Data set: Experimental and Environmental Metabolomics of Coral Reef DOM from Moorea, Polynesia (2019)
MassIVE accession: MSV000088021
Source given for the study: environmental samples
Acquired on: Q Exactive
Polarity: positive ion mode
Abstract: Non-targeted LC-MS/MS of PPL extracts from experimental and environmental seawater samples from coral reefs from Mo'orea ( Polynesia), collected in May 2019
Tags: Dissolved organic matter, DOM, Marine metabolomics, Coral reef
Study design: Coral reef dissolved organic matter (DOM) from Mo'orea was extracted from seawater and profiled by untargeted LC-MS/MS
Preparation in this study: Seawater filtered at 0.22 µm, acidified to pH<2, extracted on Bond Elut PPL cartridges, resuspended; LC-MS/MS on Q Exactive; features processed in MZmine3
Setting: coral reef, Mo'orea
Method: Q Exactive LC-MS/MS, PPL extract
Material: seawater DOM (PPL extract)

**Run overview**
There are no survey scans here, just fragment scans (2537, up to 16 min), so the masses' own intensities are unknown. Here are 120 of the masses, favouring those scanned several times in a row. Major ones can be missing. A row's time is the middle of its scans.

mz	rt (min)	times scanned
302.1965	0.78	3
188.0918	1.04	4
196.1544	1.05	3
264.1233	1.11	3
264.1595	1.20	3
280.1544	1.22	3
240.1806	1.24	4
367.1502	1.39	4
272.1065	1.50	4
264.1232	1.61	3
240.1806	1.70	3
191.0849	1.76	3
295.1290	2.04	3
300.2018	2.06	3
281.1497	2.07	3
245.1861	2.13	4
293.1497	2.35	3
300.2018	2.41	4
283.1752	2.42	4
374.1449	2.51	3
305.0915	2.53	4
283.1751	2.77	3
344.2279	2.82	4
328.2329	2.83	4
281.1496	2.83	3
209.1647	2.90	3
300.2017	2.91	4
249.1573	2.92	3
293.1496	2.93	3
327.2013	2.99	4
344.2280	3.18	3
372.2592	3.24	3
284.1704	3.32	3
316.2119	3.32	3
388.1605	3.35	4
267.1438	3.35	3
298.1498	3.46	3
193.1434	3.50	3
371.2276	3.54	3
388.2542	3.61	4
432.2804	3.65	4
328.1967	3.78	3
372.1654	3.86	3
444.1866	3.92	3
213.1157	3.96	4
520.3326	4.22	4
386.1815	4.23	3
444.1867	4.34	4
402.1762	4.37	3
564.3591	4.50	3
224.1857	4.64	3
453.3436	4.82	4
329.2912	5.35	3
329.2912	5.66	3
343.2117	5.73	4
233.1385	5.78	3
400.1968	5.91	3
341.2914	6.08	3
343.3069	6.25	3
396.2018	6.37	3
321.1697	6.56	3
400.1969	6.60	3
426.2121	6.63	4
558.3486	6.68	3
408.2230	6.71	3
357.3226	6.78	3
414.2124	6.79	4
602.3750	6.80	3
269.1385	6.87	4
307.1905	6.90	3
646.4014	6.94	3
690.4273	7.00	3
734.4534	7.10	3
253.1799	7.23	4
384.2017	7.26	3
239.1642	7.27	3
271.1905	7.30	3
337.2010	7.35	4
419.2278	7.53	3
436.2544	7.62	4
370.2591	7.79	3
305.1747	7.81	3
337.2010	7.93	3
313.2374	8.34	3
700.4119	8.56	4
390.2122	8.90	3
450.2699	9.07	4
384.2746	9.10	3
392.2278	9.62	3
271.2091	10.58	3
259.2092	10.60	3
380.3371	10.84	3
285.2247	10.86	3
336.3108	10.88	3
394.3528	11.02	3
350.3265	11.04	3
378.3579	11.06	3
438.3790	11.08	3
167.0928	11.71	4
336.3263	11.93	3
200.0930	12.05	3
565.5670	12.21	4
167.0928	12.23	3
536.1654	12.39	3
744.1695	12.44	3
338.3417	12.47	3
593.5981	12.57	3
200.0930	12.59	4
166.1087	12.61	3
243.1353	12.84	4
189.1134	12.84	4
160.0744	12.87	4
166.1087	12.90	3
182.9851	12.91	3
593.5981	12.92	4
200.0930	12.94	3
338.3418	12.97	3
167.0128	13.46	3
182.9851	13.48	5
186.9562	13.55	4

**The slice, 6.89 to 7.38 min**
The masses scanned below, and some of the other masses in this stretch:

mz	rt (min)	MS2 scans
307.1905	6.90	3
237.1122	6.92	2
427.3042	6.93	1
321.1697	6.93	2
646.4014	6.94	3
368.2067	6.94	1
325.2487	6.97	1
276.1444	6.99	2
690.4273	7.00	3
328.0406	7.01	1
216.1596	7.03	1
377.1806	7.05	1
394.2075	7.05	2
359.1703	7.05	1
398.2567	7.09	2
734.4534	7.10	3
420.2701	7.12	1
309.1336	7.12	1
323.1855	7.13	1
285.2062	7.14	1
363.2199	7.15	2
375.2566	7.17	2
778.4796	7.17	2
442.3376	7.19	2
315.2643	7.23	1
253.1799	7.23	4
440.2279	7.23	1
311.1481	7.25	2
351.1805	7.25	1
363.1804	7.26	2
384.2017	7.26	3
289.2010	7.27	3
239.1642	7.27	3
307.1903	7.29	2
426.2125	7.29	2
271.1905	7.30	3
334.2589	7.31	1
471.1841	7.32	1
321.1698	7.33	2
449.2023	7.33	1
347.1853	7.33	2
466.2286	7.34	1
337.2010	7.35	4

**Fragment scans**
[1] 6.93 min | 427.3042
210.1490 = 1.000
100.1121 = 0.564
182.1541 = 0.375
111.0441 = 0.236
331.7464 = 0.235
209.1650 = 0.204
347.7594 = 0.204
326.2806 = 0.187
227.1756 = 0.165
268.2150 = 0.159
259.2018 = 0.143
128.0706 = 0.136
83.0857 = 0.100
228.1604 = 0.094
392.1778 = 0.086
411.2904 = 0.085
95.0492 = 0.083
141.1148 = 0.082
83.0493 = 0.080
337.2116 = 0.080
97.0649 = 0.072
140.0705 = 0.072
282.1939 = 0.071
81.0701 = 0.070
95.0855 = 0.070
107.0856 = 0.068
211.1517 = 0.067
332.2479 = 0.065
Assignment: By mass alone: 140.0705 C7H10NO2+, 128.0706 C6H10NO2+, 111.0441 C6H7O2+, 107.0856 C8H11+, 100.1121 C6H14N+, 97.0649 C6H9O+, 95.0855 C7H11+, 95.0492 C6H7O+, 83.0857 C6H11+, 83.0493 C5H7O+, 81.0701 C6H9+.

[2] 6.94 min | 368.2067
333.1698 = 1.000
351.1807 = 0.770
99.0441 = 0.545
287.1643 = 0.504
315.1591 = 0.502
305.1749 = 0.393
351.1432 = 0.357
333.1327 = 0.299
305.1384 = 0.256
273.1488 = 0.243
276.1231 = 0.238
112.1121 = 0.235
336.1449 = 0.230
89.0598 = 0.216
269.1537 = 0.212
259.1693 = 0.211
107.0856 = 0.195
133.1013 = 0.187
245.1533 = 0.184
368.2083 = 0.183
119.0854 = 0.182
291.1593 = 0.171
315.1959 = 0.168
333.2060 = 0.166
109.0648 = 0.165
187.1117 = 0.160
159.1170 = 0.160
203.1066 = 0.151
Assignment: Ion formula C19H30NO6+; adduct and structure open. Estimated probability 1.00.
Peaks:
  89.0598 = C4H9O2+
  99.0441 = C5H7O2+
  107.0856 = C8H11+
  109.0648 = C7H9O+
  119.0854 = C9H11+
  133.1013 = C10H13+
  159.1170 = C12H15+
  187.1117 = C13H15O+
  203.1066 = C13H15O2+
  245.1533 = C16H21O2+
  259.1693 = C17H23O2+
  269.1537 = C18H21O2+
  273.1488 = C17H21O3+
  287.1643 = C18H23O3+
  291.1593 = C17H23O4+ (loss of C2H7NO2)
  305.1384 = C17H21O5+
  305.1749 = C18H25O4+ (loss of CH5NO2)
  315.1591 = C19H23O4+ (loss of 2 H2O + NH3)
  333.1698 = C19H25O5+ (loss of H2O + NH3)
  351.1807 = C19H27O6+ (loss of NH3)
  368.2083 = precursor

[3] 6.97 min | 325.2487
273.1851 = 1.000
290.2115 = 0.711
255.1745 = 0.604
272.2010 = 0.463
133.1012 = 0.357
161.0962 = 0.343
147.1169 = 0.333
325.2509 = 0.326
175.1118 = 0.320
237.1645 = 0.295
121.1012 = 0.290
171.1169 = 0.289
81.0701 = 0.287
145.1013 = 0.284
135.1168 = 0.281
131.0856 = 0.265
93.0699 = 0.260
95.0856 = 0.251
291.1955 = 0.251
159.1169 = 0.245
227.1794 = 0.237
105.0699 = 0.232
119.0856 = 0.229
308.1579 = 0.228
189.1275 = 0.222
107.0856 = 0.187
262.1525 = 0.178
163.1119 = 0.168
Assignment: Ion C18H33N2O3+, likely [M+H]+ of C18H32N2O3; structure open. This scan alone may not settle the call. Estimated probability 0.86.
Peaks:
  81.0701 = C6H9+
  93.0699 = C7H9+
  95.0856 = C7H11+
  105.0699 = C8H9+
  107.0856 = C8H11+
  119.0856 = C9H11+
  121.1012 = C9H13+
  131.0856 = C10H11+
  133.1012 = C10H13+
  135.1168 = C10H15+
  145.1013 = C11H13+
  147.1169 = C11H15+
  159.1169 = C12H15+
  161.0962 = C11H13O+
  163.1119 = C11H15O+
  171.1169 = C13H15+
  175.1118 = C12H15O+
  227.1794 = C17H23+
  272.2010 = C18H26NO+ (loss of 2 H2O + NH3)
  290.2115 = C18H28NO2+ (loss of H2O + NH3)
  325.2509 = precursor

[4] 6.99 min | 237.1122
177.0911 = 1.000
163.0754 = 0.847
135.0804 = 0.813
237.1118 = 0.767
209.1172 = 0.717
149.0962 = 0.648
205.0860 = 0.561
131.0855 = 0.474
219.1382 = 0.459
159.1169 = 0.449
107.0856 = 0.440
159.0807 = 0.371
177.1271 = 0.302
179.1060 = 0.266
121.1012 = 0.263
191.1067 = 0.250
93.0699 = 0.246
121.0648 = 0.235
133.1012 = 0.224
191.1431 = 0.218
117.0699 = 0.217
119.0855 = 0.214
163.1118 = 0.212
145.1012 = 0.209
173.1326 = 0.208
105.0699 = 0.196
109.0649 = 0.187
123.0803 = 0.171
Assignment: Ion formula C13H17O4+; adduct and structure open. Estimated probability 1.00.
Peaks:
  93.0699 = C7H9+
  105.0699 = C8H9+
  107.0856 = C8H11+
  109.0649 = C7H9O+
  117.0699 = C9H9+
  119.0855 = C9H11+
  121.0648 = C8H9O+
  121.1012 = C9H13+
  123.0803 = C8H11O+
  131.0855 = C10H11+
  133.1012 = C10H13+
  135.0804 = C9H11O+
  145.1012 = C11H13+ (loss of C2H4O4)
  149.0962 = C10H13O+ (loss of C3H4O3)
  159.0807 = C11H11O+ (loss of C2H6O3)
  159.1169 = C12H15+ (loss of CH2O4)
  163.0754 = C10H11O2+ (loss of C3H6O2)
  163.1118 = C11H15O+ (loss of C2H2O3)
  177.0911 = C11H13O2+ (loss of C2H4O2)
  179.1060 = C11H15O2+ (loss of C2H2O2)
  191.1067 = C12H15O2+ (loss of CH2O2)
  205.0860 = C12H13O3+ (loss of CH4O)
  209.1172 = C12H17O3+ (loss of CO)
  237.1118 = precursor

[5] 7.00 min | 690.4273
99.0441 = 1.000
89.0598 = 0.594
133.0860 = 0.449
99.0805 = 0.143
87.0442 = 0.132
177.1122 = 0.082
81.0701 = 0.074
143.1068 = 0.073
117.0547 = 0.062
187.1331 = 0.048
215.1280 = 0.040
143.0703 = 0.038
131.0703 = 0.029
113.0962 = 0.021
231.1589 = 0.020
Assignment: Ion C31H64NO15+, likely [M+NH4]+ of C31H60O15; structure open. Estimated probability 0.99.
Ranked candidates for C31H60O15 [M+NH4]+:
  C#CCOCCOCCOCCOCCOCCOCCOCCOCCOCCOCCOCCOCCOCCOCCO: 19%
  C=CC(=O)OCCOCCOCCOCCOCCOCCOCCOCCOCCOCCOCCOCCOCCOCC: 6%
  none of these: 75%
Peaks:
  81.0701 = C6H9+
  87.0442 = C4H7O2+
  89.0598 = C4H9O2+
  99.0441 = C5H7O2+
  99.0805 = C6H11O+
  117.0547 = C5H9O3+
  133.0860 = C6H13O3+
  143.1068 = C8H15O2+
  177.1122 = C8H17O4+
  187.1331 = C10H19O3+
  215.1280 = C11H19O4+

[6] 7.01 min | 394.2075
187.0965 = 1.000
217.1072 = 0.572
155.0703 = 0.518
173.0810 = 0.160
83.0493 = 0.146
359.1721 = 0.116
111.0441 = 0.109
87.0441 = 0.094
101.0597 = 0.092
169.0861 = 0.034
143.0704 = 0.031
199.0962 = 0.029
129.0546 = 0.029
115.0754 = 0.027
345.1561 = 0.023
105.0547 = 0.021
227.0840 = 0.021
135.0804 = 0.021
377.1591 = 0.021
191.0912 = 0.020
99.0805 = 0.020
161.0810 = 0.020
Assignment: Ion C17H32NO9+, likely [M+NH4]+ of C17H28O9; structure open. Estimated probability 1.00.
Ranked candidates for C17H28O9 [M+NH4]+:
  COC(=O)CCCCC(=O)OCCOCCOC(=O)CCCCC(=O)O (in silico): 14%
  none of these: 86%
Peaks:
  83.0493 = C5H7O+
  87.0441 = C4H7O2+
  101.0597 = C5H9O2+
  111.0441 = C6H7O2+
  155.0703 = C8H11O3+
  173.0810 = C8H13O4+
  187.0965 = C9H15O4+
  217.1072 = C10H17O5+

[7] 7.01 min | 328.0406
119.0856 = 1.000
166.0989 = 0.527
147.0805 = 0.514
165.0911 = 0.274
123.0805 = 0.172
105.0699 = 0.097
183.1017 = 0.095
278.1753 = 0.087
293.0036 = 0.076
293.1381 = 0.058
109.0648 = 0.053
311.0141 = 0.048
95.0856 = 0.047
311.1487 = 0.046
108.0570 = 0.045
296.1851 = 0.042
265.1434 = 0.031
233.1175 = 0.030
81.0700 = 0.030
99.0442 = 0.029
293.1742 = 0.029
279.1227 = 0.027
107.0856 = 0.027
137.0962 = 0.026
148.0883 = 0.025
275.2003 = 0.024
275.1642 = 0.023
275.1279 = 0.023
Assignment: By mass alone: 123.0805 C8H11O+, 119.0856 C9H11+, 109.0648 C7H9O+, 105.0699 C8H9+. Tentative formulas, best first: C14H15ClNO4S+, score 0.38.

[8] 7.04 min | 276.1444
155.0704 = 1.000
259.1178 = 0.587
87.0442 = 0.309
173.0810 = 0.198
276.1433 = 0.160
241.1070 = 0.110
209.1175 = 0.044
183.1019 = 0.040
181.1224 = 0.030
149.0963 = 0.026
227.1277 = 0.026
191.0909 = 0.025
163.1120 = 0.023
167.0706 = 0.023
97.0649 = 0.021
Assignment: Ion formula C12H22NO6+; adduct and structure open. Estimated probability 1.00.
Peaks:
  87.0442 = C4H7O2+
  155.0704 = C8H11O3+
  173.0810 = C8H13O4+
  183.1019 = C10H15O3+ (loss of C2H7NO3)
  241.1070 = C12H17O5+ (loss of H2O + NH3)
  259.1178 = C12H19O6+ (loss of NH3)
  276.1433 = precursor

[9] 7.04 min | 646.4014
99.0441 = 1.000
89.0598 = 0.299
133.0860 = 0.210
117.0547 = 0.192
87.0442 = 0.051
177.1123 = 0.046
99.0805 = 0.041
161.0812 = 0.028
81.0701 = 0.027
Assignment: Ion C29H60NO14+, likely [M+NH4]+ of C29H56O14; structure open. Estimated probability 0.99.
Ranked candidates for C29H56O14 [M+NH4]+:
  C#CCOCCOCCOCCOCCOCCOCCOCCOCCOCCOCCOCCOCCOCCO: 21%
  none of these: 79%
Peaks:
  87.0442 = C4H7O2+
  89.0598 = C4H9O2+
  99.0441 = C5H7O2+
  99.0805 = C6H11O+
  117.0547 = C5H9O3+
  133.0860 = C6H13O3+
  177.1123 = C8H17O4+

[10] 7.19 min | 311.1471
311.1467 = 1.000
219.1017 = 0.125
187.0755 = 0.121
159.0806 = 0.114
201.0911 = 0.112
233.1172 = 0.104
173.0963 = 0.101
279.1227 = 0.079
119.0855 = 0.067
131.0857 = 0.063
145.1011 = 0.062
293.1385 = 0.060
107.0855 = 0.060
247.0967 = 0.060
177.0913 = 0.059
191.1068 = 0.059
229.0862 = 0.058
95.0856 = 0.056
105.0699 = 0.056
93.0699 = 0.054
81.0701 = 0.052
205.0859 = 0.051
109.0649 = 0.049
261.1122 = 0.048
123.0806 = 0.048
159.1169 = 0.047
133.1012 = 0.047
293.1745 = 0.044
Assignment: Ion formula C14H24NaO6+; adduct and structure open. This ion alone may not settle the call. Estimated probability 0.93.
Peaks:
  81.0701 = C6H9+
  93.0699 = C7H9+
  95.0856 = C7H11+
  105.0699 = C8H9+
  107.0855 = C8H11+
  109.0649 = C7H9O+
  119.0855 = C9H11+
  123.0806 = C8H11O+
  131.0857 = C10H11+
  133.1012 = C10H13+
  145.1011 = C11H13+
  159.0806 = C11H11O+
  159.1169 = C12H15+
  173.0963 = C12H13O+
  177.0913 = C11H13O2+
  187.0755 = C12H11O2+
  191.1068 = C12H15O2+
  201.0911 = C13H13O2+
  205.0859 = C12H13O3+
  219.1017 = C13H15O3+
  233.1172 = C14H17O3+
  311.1467 = precursor

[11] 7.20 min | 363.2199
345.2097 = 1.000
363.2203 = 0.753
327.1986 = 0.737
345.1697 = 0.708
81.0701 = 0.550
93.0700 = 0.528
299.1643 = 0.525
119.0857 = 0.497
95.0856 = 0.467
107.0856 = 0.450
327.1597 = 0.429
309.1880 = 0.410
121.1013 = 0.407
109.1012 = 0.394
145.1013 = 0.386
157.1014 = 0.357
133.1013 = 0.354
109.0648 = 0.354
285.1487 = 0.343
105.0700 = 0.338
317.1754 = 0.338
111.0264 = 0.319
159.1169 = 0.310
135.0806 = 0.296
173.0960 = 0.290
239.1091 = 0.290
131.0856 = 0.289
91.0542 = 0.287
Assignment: Ion formula probably C18H35O5S+. This spectrum alone may not be enough to confirm it. Estimated probability 0.54.
Peaks:
  81.0701 = C6H9+
  91.0542 = C7H7+
  93.0700 = C7H9+
  95.0856 = C7H11+
  105.0700 = C8H9+
  107.0856 = C8H11+
  109.0648 = C7H9O+
  109.1012 = C8H13+
  111.0264 = C6H7S+
  119.0857 = C9H11+
  121.1013 = C9H13+
  131.0856 = C10H11+
  133.1013 = C10H13+
  135.0806 = C9H11O+
  145.1013 = C11H13+
  157.1014 = C12H13+
  159.1169 = C12H15+
  173.0960 = C12H13O+
  309.1880 = C18H29O2S+ (loss of 3 H2O)
  327.1986 = C18H31O3S+ (loss of 2 H2O)
  345.2097 = C18H33O4S+ (loss of H2O)
  363.2203 = precursor

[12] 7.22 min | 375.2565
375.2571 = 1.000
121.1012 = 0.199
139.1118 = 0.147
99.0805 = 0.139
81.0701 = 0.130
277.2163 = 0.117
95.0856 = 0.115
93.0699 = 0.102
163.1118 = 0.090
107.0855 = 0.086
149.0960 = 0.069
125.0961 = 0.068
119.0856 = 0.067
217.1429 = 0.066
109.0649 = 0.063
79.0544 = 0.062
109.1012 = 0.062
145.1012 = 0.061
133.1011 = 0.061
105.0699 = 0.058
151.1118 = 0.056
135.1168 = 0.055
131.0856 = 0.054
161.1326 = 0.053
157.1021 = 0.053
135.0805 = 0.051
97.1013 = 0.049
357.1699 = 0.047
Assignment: Tentative formulas, best first: C20H39O4S+, score 0.57. The first would be C20H38O4S as [M+H]+. If C20H39O4S+: peaks explained: 277.2163 C18H29O2+, 217.1429 C11H21O4+, 163.1118 C11H15O+, 161.1326 C12H17+, 157.1021 C12H13+, 151.1118 C10H15O+, 149.0960 C10H13O+, 145.1012 C11H13+, 139.1118 C9H15O+, 135.1168 C10H15+, 135.0805 C9H11O+, 133.1011 C10H13+, 131.0856 C10H11+, 125.0961 C8H13O+, 121.1012 C9H13+, 119.0856 C9H11+, 109.1012 C8H13+, 109.0649 C7H9O+, 107.0855 C8H11+, 105.0699 C8H9+, 99.0805 C6H11O+, 97.1013 C7H13+, 95.0856 C7H11+, 93.0699 C7H9+, 81.0701 C6H9+, 79.0544 C6H7+.

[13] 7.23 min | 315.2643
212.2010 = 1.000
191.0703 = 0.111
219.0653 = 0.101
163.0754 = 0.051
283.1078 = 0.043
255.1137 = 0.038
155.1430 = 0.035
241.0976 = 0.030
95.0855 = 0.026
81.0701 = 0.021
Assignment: Ion formula probably C17H35N2O3+. Estimated probability 0.85.
Peaks:
  163.0754 = C10H11O2+
  212.2010 = C13H26NO+

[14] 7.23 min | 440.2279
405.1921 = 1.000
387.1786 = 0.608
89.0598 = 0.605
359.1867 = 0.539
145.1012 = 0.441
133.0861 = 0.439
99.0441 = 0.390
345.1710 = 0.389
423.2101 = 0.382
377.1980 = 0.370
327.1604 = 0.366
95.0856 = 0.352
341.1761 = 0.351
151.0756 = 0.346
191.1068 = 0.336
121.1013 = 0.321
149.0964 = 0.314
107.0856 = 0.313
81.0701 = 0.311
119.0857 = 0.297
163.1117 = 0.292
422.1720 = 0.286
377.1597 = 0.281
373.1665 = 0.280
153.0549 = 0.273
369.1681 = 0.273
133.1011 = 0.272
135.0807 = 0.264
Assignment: Ion C22H34NO8+, likely [M+NH4]+ of C22H30O8; structure open. Estimated probability 0.89.
Peaks:
  81.0701 = C6H9+
  89.0598 = C4H9O2+
  95.0856 = C7H11+
  99.0441 = C5H7O2+
  107.0856 = C8H11+
  119.0857 = C9H11+
  121.1013 = C9H13+
  133.0861 = C6H13O3+
  133.1011 = C10H13+
  135.0807 = C9H11O+
  145.1012 = C11H13+
  149.0964 = C10H13O+
  151.0756 = C9H11O2+
  153.0549 = C8H9O3+
  163.1117 = C11H15O+
  191.1068 = C12H15O2+
  359.1867 = C21H27O5+
  377.1597 = C20H25O7+
  405.1921 = C22H29O7+ (loss of H2O + NH3)

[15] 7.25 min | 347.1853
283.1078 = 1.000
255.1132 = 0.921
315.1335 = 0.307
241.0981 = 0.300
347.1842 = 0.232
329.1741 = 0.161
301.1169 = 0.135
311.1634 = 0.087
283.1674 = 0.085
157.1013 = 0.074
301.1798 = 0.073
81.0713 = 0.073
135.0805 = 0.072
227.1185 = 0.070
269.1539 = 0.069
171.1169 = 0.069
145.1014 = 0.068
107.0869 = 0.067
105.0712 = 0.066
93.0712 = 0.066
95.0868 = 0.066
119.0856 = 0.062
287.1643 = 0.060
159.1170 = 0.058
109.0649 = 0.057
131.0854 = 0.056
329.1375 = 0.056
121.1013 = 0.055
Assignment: Ion formula C20H27O5+; adduct and structure open. This scan alone may not settle the call. Some main peaks are unassigned, so the spectrum may be mixed.

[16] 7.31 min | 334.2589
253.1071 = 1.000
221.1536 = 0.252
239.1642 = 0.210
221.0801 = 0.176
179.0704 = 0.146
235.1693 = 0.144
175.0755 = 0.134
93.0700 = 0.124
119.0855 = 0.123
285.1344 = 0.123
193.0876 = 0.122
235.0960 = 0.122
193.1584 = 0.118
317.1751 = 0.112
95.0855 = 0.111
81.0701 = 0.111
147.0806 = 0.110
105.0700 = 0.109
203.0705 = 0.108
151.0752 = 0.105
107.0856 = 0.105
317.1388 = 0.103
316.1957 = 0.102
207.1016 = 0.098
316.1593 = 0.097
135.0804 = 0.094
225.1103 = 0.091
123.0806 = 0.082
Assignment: Ion formula probably C17H36NO5+.

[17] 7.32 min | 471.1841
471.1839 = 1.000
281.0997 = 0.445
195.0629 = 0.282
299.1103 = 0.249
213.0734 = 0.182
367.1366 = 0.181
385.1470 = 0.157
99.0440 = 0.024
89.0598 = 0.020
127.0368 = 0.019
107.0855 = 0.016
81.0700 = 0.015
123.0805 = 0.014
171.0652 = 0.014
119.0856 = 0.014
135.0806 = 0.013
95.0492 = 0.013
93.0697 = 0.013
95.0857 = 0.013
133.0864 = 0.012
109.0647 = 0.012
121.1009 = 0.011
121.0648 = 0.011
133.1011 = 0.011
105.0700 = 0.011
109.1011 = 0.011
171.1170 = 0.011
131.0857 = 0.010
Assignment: [M+Na]+ of C20H32O11, probably CC(O)CC(=O)OC(C)CC(=O)OC(C)CC(=O)OC(C)CC(=O)OC(C)CC(=O)O. Estimated probability 0.77.
Ranked candidates for C20H32O11 [M+Na]+:
  CC(O)CC(=O)OC(C)CC(=O)OC(C)CC(=O)OC(C)CC(=O)OC(C)CC(=O)O: 77%
  none of these: 23%
Peaks:
  89.0598 = C4H9O2+
  99.0440 = C5H7O2+
  127.0368 = C4H8NaO3+
  195.0629 = C8H12NaO4+
  213.0734 = C8H14NaO5+
  281.0997 = C12H18NaO6+
  299.1103 = C12H20NaO7+
  367.1366 = C16H24NaO8+
  385.1470 = C16H26NaO9+ (loss of C4H6O2)
  471.1839 = precursor

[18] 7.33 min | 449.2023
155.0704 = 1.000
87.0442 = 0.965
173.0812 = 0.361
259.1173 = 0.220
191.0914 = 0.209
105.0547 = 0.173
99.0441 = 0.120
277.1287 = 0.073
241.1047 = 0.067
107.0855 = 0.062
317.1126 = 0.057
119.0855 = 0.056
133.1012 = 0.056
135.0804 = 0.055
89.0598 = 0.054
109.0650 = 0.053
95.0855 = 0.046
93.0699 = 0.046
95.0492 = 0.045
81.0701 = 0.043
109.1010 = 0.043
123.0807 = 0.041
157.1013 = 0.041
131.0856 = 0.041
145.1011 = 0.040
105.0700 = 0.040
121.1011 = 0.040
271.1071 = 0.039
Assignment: Appears at about the same time as scan 17, and the two masses fit one molecule, C20H32O11, as [M+Na]+ there and [M+H]+ here. Tentatively CC(O)CC(=O)OC(C)CC(=O)OC(C)CC(=O)OC(C)CC(=O)OC(C)CC(=O)O or a related isomer (C20H32O11, [M+H]+). Estimated probability 0.51. Class: Carboxylic acids and derivatives.
Ranked candidates for C20H32O11 [M+H]+:
  CC(O)CC(=O)OC(C)CC(=O)OC(C)CC(=O)OC(C)CC(=O)OC(C)CC(=O)O: 31%
  none of these: 69%
Peaks:
  81.0701 = C6H9+
  87.0442 = C4H7O2+
  89.0598 = C4H9O2+
  93.0699 = C7H9+
  95.0492 = C6H7O+
  95.0855 = C7H11+
  99.0441 = C5H7O2+
  105.0547 = C4H9O3+
  107.0855 = C8H11+
  109.0650 = C7H9O+
  109.1010 = C8H13+
  119.0855 = C9H11+
  123.0807 = C8H11O+
  131.0856 = C10H11+
  133.1012 = C10H13+
  135.0804 = C9H11O+
  145.1011 = C11H13+
  155.0704 = C8H11O3+
  157.1013 = C12H13+
  173.0812 = C8H13O4+
  191.0914 = C8H15O5+
  259.1173 = C12H19O6+
  277.1287 = C12H21O7+

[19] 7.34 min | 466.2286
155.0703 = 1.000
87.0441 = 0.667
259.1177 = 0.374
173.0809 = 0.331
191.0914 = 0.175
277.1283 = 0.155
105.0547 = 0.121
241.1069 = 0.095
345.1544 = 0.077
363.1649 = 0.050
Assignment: Elutes with scan 17, and the two masses fit one molecule, C20H32O11, as [M+Na]+ there and [M+NH4]+ here. [M+NH4]+ of C20H32O11, probably CC(O)CC(=O)OC(C)CC(=O)OC(C)CC(=O)OC(C)CC(=O)OC(C)CC(=O)O. Estimated probability 0.74.
Ranked candidates for C20H32O11 [M+NH4]+:
  CC(O)CC(=O)OC(C)CC(=O)OC(C)CC(=O)OC(C)CC(=O)OC(C)CC(=O)O: 74%
  none of these: 26%
Peaks:
  87.0441 = C4H7O2+
  105.0547 = C4H9O3+
  155.0703 = C8H11O3+
  173.0809 = C8H13O4+
  191.0914 = C8H15O5+
  241.1069 = C12H17O5+
  259.1177 = C12H19O6+
  277.1283 = C12H21O7+
  345.1544 = C16H25O8+
  363.1649 = C16H27O9+

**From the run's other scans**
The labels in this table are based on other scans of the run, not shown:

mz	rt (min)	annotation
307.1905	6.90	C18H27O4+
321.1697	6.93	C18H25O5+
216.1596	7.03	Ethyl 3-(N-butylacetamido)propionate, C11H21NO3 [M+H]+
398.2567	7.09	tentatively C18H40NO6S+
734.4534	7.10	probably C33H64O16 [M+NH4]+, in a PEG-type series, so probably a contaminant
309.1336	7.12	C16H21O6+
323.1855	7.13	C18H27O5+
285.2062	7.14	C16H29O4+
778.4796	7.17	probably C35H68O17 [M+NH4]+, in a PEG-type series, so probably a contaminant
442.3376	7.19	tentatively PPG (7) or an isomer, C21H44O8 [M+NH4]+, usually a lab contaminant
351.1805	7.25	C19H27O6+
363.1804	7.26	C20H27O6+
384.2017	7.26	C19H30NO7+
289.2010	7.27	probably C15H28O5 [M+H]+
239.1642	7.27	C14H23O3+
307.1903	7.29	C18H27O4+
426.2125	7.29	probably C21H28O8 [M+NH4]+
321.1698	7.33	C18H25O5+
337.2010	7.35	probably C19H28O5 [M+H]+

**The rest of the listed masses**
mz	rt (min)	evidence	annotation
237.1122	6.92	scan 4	C13H17O4+
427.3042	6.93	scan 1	unknown
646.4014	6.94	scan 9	probably C29H56O14 [M+NH4]+, in a PEG-type series, so probably a contaminant
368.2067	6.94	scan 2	C19H30NO6+
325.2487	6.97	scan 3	probably C18H32N2O3 [M+H]+
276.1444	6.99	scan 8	C12H22NO6+
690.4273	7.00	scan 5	probably C31H60O15 [M+NH4]+, in a PEG-type series, so probably a contaminant
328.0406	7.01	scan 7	unknown
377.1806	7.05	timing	probably [M+H]+ of the molecule that gives 394.2075 (C17H28O9)
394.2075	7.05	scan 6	probably C17H28O9 [M+NH4]+
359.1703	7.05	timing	probably [M+H-H2O]+ of the molecule that gives 394.2075 (C17H28O9)
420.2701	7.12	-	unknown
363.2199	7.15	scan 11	tentatively C18H35O5S+
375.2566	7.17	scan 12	unknown
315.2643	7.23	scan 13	tentatively C17H35N2O3+
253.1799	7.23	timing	probably [M+H-2H2O]+ of the molecule that gives 289.2010 (C15H28O5)
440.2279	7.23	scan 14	probably C22H30O8 [M+NH4]+
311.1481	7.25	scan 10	probably C14H24NaO6+
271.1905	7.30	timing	probably [M+H-H2O]+ of the molecule that gives 289.2010 (C15H28O5)
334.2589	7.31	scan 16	tentatively C17H36NO5+
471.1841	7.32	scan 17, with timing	probably [M+Na]+ of the molecule that gives 466.2286 (C20H32O11)
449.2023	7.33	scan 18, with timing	probably [M+H]+ of the molecule that gives 466.2286 (C20H32O11)
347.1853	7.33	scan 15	probably C20H27O5+ (the spectrum may be mixed)
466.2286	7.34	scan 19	likely CC(O)CC(=O)OC(C)CC(=O)OC(C)CC(=O)OC(C)CC(=O)OC(C)CC(=O)O, C20H32O11 [M+NH4]+

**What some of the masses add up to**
- At 7.05 min, 3 masses probably come from one molecule, C17H28O9: 394.2075 [M+NH4]+, 377.1806 [M+H]+ and 359.1703 [M+H-H2O]+.
- At 7.27 min, 3 masses probably come from one molecule, C15H28O5: 289.2010 [M+H]+, 271.1905 [M+H-H2O]+ and 253.1799 [M+H-2H2O]+.
- At 7.34 min, 3 masses probably come from one molecule, likely CC(O)CC(=O)OC(C)CC(=O)OC(C)CC(=O)OC(C)CC(=O)OC(C)CC(=O)O (C20H32O11): 466.2286 [M+NH4]+, 449.2023 [M+H]+ and 471.1841 [M+Na]+.